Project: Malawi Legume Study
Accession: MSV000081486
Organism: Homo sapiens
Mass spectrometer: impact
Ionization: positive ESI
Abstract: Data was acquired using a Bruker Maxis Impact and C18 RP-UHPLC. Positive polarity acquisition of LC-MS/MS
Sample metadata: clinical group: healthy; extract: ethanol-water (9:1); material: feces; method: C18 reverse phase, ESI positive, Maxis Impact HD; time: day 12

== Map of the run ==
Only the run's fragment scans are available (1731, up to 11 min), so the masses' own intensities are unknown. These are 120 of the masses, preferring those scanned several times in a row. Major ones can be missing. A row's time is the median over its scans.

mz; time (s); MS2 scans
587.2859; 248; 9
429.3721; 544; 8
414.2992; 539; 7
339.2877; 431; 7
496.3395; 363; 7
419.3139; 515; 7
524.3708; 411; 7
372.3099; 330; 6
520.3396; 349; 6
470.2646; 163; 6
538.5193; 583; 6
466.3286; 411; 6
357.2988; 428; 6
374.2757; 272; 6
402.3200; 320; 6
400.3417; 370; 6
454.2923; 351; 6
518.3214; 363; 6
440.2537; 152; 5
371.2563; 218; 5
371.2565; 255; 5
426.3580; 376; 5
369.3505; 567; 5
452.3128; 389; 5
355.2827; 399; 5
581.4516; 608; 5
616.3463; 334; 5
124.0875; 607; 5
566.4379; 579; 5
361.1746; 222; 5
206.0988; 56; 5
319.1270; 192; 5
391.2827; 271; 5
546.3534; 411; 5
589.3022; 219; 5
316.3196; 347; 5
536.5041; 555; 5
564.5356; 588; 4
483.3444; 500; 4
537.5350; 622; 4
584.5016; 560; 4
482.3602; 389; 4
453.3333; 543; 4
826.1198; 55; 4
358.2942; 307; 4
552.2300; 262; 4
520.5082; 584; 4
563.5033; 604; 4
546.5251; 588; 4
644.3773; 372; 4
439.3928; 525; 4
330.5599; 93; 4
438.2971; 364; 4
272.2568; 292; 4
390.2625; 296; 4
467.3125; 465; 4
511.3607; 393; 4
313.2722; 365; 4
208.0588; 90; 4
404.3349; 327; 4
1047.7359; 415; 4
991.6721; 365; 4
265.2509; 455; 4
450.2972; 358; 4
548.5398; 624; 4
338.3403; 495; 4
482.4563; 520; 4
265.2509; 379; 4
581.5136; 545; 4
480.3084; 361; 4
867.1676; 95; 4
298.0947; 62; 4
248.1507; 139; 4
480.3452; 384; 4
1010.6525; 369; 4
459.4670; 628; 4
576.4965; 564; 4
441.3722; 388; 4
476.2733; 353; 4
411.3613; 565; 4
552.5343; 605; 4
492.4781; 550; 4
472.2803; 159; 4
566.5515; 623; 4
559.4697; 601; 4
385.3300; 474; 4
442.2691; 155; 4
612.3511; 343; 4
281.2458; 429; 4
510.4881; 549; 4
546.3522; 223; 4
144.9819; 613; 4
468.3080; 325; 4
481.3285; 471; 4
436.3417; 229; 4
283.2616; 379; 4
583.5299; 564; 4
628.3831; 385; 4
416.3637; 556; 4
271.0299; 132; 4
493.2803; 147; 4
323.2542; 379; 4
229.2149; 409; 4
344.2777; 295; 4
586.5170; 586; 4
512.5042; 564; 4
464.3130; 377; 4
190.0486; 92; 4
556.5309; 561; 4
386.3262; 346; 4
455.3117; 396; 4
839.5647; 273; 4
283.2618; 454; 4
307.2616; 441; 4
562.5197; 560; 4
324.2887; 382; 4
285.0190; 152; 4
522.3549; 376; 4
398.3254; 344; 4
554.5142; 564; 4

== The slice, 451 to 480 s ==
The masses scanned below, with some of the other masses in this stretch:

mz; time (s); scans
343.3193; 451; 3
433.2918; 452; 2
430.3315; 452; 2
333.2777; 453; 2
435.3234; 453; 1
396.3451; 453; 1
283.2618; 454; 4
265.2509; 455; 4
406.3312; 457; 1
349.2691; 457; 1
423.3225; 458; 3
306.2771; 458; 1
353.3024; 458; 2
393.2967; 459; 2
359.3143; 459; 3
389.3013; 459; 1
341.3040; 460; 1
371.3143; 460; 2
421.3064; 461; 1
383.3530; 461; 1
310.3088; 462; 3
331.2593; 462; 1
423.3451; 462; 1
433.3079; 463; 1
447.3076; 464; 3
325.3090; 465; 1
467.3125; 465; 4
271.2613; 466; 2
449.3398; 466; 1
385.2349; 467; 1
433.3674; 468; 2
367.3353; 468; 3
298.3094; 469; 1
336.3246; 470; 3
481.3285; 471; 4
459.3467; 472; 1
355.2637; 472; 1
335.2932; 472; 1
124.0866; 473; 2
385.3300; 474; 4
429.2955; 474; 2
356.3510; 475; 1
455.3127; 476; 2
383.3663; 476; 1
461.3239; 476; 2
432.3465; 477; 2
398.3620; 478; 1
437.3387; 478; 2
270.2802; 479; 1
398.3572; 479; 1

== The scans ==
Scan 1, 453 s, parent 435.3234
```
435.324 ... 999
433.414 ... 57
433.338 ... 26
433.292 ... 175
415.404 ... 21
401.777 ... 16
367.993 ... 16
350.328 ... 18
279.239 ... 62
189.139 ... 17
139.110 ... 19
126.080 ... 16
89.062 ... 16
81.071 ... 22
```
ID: Tentative composition C30H43O2+. Another ion of the same compound would help confirm this.

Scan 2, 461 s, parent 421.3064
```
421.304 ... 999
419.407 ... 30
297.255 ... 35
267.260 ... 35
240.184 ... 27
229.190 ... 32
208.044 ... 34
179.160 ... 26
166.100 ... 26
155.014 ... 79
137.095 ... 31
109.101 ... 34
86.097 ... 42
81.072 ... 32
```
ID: Fragments with one fitting formula: 109.101 C8H13+, 86.097 C5H12N+. Formula: undetermined. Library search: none.

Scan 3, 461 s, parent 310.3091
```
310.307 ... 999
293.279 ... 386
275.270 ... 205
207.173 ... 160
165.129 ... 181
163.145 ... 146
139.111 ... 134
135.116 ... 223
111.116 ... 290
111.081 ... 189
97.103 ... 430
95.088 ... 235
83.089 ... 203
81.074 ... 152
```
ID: Fragments with one fitting formula: 111.116 C8H15+, 111.081 C7H11O+. Formula: undetermined. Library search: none.

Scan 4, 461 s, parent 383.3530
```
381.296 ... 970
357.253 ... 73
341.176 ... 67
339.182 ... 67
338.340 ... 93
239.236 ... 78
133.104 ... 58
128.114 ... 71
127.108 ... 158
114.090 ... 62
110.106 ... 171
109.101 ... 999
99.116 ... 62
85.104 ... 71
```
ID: The ion is C24H47O3+. A better scan would help confirm this.

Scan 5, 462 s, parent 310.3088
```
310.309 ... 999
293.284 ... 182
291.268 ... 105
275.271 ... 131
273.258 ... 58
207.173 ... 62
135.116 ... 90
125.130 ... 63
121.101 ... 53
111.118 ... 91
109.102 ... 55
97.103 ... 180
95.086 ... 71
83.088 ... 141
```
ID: Probably FA 20:1 amide, C20H39NO, as [M+H]+.

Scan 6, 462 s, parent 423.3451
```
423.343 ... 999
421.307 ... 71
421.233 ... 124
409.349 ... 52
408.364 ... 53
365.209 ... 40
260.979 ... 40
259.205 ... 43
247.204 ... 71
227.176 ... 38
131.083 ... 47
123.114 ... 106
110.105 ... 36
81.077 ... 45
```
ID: Tentative composition C24H48NaO4+. Another ion of the same compound would help confirm this.

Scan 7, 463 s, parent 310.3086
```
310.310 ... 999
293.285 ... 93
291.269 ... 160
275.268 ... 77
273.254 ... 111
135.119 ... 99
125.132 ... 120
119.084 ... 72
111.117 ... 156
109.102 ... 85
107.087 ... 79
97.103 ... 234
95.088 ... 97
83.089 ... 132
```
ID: The ion is C20H40NO+. A better scan would help confirm this.

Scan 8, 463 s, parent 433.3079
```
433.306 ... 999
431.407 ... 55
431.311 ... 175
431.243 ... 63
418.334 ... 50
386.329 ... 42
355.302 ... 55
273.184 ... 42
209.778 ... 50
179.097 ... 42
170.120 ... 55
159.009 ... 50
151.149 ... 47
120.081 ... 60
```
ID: Fragments with one fitting formula: 151.149 C11H19+, 120.081 C8H10N+. Formula: undetermined. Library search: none.

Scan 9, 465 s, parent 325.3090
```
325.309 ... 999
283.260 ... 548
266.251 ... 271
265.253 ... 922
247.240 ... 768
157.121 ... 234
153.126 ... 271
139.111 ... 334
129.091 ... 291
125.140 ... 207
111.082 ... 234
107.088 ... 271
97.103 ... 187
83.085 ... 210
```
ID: Tentative composition C21H41O2+. Class: Fatty Acyls.
Annotated peaks: 83.085 C6H11+; 111.082 C7H11O+; 129.091 C7H13O2+; 139.111 C9H15O+; 153.126 C10H17O+; 157.121 C9H17O2+; 247.240 C18H31+; 265.253 C18H33O+ loss of C3H8O; 325.309 C21H41O2+ (precursor)

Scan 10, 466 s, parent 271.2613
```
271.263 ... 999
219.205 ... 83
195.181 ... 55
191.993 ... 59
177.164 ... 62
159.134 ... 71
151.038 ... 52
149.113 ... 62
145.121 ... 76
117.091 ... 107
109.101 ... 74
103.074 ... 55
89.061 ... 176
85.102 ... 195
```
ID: Likely formula C17H34O2 ([M+H]+, ion C17H35O2+).

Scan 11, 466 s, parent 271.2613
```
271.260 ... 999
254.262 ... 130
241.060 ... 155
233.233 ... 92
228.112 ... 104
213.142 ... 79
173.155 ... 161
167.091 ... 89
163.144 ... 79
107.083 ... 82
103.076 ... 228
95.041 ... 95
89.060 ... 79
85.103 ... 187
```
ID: Fragments with one fitting formula: 89.060 C4H9O2+. Formula: undetermined. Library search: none.

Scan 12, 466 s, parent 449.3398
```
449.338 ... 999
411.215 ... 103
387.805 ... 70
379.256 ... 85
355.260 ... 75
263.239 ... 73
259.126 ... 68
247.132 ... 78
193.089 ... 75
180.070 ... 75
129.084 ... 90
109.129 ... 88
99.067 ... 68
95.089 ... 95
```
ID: Tentative composition C31H45O2+. Another ion of the same compound would help confirm this.

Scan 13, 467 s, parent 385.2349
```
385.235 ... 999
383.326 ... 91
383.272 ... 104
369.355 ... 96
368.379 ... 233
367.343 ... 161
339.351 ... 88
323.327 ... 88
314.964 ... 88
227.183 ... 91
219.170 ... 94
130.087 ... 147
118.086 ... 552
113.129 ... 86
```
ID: Fragments with one fitting formula: 130.087 C6H12NO2+, 118.086 C5H12NO2+. Formula: undetermined. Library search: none.

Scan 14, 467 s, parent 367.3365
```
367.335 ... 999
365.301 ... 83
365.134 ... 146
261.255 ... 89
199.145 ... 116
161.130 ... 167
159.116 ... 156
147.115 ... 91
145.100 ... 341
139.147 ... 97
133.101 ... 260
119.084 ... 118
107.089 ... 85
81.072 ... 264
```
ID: The ion is C27H43+. A better scan would help confirm this.

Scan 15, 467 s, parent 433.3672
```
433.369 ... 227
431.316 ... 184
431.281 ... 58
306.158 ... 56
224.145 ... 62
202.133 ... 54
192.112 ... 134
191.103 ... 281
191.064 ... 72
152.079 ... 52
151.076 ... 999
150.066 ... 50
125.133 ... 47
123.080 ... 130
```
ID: Tentative composition C28H49O3+. A better scan would help confirm this.
Annotated peaks: 123.080 C8H11O+; 125.133 C9H17+; 151.076 C9H11O2+; 433.369 C28H49O3+ (precursor)

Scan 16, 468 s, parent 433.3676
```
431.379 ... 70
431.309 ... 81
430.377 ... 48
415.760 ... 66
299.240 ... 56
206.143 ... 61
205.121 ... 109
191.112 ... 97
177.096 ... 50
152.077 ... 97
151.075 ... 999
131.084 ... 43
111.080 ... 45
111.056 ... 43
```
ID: Likely formula C28H48O3 ([M+H]+, ion C28H49O3+). A better scan would help confirm this.
Candidates for C28H48O3 [M+H]+, with the chance of each: 16% 13'-Hydroxy-gamma-tocopherol, Cc1c(O)cc2c(c1C)OC(C)(CCCC(C)CCCC(C)CCCC(C)CO)CC2; 84% none of these
Annotated peaks: 111.080 C7H11O+; 131.084 C10H11+; 151.075 C9H11O2+; 205.121 C13H17O2+

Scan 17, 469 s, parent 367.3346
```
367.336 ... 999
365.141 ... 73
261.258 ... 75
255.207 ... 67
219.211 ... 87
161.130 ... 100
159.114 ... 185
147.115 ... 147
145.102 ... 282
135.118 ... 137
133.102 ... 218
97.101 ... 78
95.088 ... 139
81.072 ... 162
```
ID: Fragments with one fitting formula: 145.102 C11H13+, 133.102 C10H13+, 97.101 C7H13+. Formula: undetermined. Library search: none.

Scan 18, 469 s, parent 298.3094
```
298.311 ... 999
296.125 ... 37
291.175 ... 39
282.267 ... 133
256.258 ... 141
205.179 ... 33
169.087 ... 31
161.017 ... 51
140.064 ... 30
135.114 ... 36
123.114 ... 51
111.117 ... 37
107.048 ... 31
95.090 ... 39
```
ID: Tentative composition C19H40NO+.

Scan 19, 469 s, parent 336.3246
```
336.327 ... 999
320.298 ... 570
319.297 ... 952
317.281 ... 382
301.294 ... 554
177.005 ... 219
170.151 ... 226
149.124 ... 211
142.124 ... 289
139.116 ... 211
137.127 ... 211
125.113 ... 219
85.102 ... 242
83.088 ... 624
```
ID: Tentative composition C22H42NO+. Much of the strong signal is not assigned to this ion.

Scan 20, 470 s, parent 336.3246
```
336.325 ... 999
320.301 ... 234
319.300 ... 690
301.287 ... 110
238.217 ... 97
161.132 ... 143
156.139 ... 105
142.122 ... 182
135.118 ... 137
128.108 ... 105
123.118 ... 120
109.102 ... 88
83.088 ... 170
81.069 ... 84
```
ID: Tentative composition C22H42NO+.
Annotated peaks: 81.069 C6H9+; 109.102 C8H13+; 123.118 C9H15+; 135.118 C10H15+; 142.122 C8H16NO+; 156.139 C9H18NO+; 161.132 C12H17+; 238.217 C15H28NO+ loss of C7H14; 301.287 C22H37+ loss of H2O + NH3; 319.300 C22H39O+ loss of NH3; 336.325 C22H42NO+ (precursor)

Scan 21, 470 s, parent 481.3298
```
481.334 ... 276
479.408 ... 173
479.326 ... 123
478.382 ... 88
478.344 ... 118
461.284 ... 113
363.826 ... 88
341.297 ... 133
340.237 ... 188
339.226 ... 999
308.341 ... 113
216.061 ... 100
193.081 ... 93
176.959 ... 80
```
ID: Formula: undetermined. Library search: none.

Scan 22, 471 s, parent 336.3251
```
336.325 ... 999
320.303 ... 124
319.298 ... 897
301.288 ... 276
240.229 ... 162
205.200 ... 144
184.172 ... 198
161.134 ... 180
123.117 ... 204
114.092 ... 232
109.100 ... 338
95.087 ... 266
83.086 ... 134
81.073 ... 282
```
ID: A weak lead: FA 22:2 amide, C22H41NO, [M+H]+.
Annotated peaks: 83.086 C6H11+; 95.087 C7H11+; 109.100 C8H13+; 114.092 C6H12NO+; 123.117 C9H15+; 301.288 C22H37+ loss of H2O + NH3; 319.298 C22H39O+ loss of NH3; 336.325 C22H42NO+ (precursor)

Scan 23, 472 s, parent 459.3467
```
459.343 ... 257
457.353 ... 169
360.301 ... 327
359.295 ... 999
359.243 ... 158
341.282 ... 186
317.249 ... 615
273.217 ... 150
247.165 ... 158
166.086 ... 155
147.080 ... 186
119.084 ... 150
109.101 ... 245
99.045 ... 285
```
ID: Fragments with one fitting formula: 109.101 C8H13+, 99.045 C5H7O2+. Formula: undetermined. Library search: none.

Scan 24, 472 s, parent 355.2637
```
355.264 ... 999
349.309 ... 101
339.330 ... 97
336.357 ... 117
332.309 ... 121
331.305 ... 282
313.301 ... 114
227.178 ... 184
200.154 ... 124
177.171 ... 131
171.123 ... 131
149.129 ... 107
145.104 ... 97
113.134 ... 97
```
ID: The ion is C24H35O2+. A better scan would help confirm this. Much of the strong signal is not assigned to this ion.

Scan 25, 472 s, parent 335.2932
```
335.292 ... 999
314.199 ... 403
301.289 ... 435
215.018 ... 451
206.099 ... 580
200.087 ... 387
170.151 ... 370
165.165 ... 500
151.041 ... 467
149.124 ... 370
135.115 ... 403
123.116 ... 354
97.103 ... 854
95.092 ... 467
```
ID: Tentative composition C22H39O2+. A better scan would help confirm this. Much of the strong signal is not assigned to this ion.

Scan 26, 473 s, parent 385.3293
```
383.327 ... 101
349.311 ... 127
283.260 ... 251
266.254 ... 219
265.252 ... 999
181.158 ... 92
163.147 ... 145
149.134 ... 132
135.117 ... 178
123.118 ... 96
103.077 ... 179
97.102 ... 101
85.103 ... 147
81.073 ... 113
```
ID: Likely formula C23H44O4 ([M+H]+, ion C23H45O4+).
Annotated peaks: 97.102 C7H13+; 103.077 C5H11O2+; 135.117 C10H15+; 163.147 C12H19+; 181.158 C12H21O+; 265.252 C18H33O+; 283.260 C18H35O2+; 349.311 C23H41O2+ loss of 2 H2O

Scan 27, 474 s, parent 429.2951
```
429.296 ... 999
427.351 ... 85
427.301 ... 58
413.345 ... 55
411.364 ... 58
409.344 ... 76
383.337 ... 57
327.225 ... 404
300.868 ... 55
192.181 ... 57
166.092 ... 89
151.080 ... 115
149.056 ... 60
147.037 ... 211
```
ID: Appears at about the same time as scan 26, and the two masses fit one molecule, C23H44O4, as [M+H]+ there and [M+2Na-H]+ here. From this scan alone: Tentative composition C27H41O4+. A better scan would help confirm this.

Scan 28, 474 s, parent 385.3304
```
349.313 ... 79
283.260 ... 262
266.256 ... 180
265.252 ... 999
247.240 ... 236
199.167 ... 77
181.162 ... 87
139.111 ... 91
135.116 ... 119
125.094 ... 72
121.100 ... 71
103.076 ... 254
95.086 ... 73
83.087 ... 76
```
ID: Tentative composition C23H45O4+. A better scan would help confirm this.
Candidates for C23H44O4 [M+H]+, with the chance of each: 10% 12-(oxan-2-yloxy)octadecanoic acid, CCCCCCC(CCCCCCCCCCC(=O)O)OC1CCCCO1; 4% 12-pentanoyloxyoctadecanoic acid, CCCCCCC(CCCCCCCCCCC(=O)O)OC(=O)CCCC; 86% none of these
Annotated peaks: 95.086 C7H11+; 103.076 C5H11O2+; 121.100 C9H13+; 135.116 C10H15+; 139.111 C9H15O+; 265.252 C18H33O+

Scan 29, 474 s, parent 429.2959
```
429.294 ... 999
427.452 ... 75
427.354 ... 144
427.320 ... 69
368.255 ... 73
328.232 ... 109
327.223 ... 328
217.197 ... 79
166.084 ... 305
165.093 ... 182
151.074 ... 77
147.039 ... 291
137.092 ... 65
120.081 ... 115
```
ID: Elutes with scan 26, and the two masses fit one molecule, C23H44O4, as [M+H]+ there and [M+2Na-H]+ here. Going by this scan only: Fragments with one fitting formula: 120.081 C8H10N+. Formula: undetermined. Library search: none.

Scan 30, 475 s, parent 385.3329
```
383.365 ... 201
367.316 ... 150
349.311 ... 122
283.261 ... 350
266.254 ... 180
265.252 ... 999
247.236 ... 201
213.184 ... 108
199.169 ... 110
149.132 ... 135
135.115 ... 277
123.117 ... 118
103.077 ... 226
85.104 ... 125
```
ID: Tentative composition C23H45O4+. A better scan would help confirm this.
Candidates for C23H44O4 [M+H]+, with the chance of each: 10% 12-(oxan-2-yloxy)octadecanoic acid, CCCCCCC(CCCCCCCCCCC(=O)O)OC1CCCCO1; 4% 12-pentanoyloxyoctadecanoic acid, CCCCCCC(CCCCCCCCCCC(=O)O)OC(=O)CCCC; 86% none of these
Annotated peaks: 123.117 C9H15+; 149.132 C11H17+; 199.169 C12H23O2+; 213.184 C13H25O2+; 265.252 C18H33O+; 283.261 C18H35O2+; 349.311 C23H41O2+ loss of 2 H2O

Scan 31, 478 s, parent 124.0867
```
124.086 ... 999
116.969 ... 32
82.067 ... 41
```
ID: Tentative composition C6H10N3+. A better scan would help confirm this.

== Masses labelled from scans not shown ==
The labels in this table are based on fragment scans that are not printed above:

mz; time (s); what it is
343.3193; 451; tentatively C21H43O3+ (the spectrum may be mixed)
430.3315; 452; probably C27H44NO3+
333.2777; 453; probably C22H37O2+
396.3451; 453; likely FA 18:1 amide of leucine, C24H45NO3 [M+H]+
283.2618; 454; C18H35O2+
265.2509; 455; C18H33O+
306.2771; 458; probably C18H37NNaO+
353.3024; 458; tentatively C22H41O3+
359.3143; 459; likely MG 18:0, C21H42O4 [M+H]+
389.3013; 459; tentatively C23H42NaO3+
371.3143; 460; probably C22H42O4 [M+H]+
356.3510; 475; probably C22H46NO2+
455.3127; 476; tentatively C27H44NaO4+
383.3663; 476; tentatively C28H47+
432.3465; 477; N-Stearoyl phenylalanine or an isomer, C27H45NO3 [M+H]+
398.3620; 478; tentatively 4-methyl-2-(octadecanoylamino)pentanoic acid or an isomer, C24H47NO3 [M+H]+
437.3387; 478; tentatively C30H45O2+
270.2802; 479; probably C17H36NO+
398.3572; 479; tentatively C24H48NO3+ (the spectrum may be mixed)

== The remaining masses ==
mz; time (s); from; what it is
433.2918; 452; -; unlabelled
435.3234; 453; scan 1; tentatively C30H43O2+
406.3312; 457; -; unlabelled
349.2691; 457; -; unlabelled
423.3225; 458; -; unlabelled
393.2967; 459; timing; probably [M+Na]+ of the molecule that gives 371.3143 (C22H42O4)
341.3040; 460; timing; probably [M+H-H2O]+ of the molecule that gives 359.3143 (likely MG 18:0)
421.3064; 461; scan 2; unlabelled
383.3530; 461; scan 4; probably C24H47O3+
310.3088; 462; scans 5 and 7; likely FA 20:1 amide, C20H39NO [M+H]+
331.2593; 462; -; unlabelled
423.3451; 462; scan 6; tentatively C24H48NaO4+
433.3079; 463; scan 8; unlabelled
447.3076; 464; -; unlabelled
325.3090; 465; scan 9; tentatively C21H41O2+
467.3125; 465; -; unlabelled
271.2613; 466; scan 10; probably C17H34O2 [M+H]+
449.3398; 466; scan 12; tentatively C31H45O2+
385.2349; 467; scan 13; unlabelled
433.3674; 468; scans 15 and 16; probably C28H48O3 [M+H]+
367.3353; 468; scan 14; probably C27H43+
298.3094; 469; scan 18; tentatively C19H40NO+
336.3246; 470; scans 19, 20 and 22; tentatively FA 22:2 amide, C22H41NO [M+H]+, usually a lab contaminant
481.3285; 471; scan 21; unlabelled
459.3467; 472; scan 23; unlabelled
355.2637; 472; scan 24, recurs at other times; probably C24H35O2+ (the spectrum may be mixed) (perhaps background, or a peak's tail)
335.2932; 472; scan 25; tentatively C22H39O2+ (the spectrum may be mixed)
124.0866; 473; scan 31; tentatively C6H10N3+
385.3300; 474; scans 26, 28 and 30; probably C23H44O4 [M+H]+
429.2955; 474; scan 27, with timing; tentatively C27H41O4+, though it may just be [M+2Na-H]+ of the molecule that gives 385.3300 (C23H44O4)
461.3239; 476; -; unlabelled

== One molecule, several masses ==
- At 459 s, 2 masses probably come from one molecule, likely MG 18:0 (C21H42O4): 359.3143 [M+H]+ and 341.3040 [M+H-H2O]+.
- At 460 s, 2 masses probably come from one molecule, C22H42O4: 371.3143 [M+H]+ and 393.2967 [M+Na]+.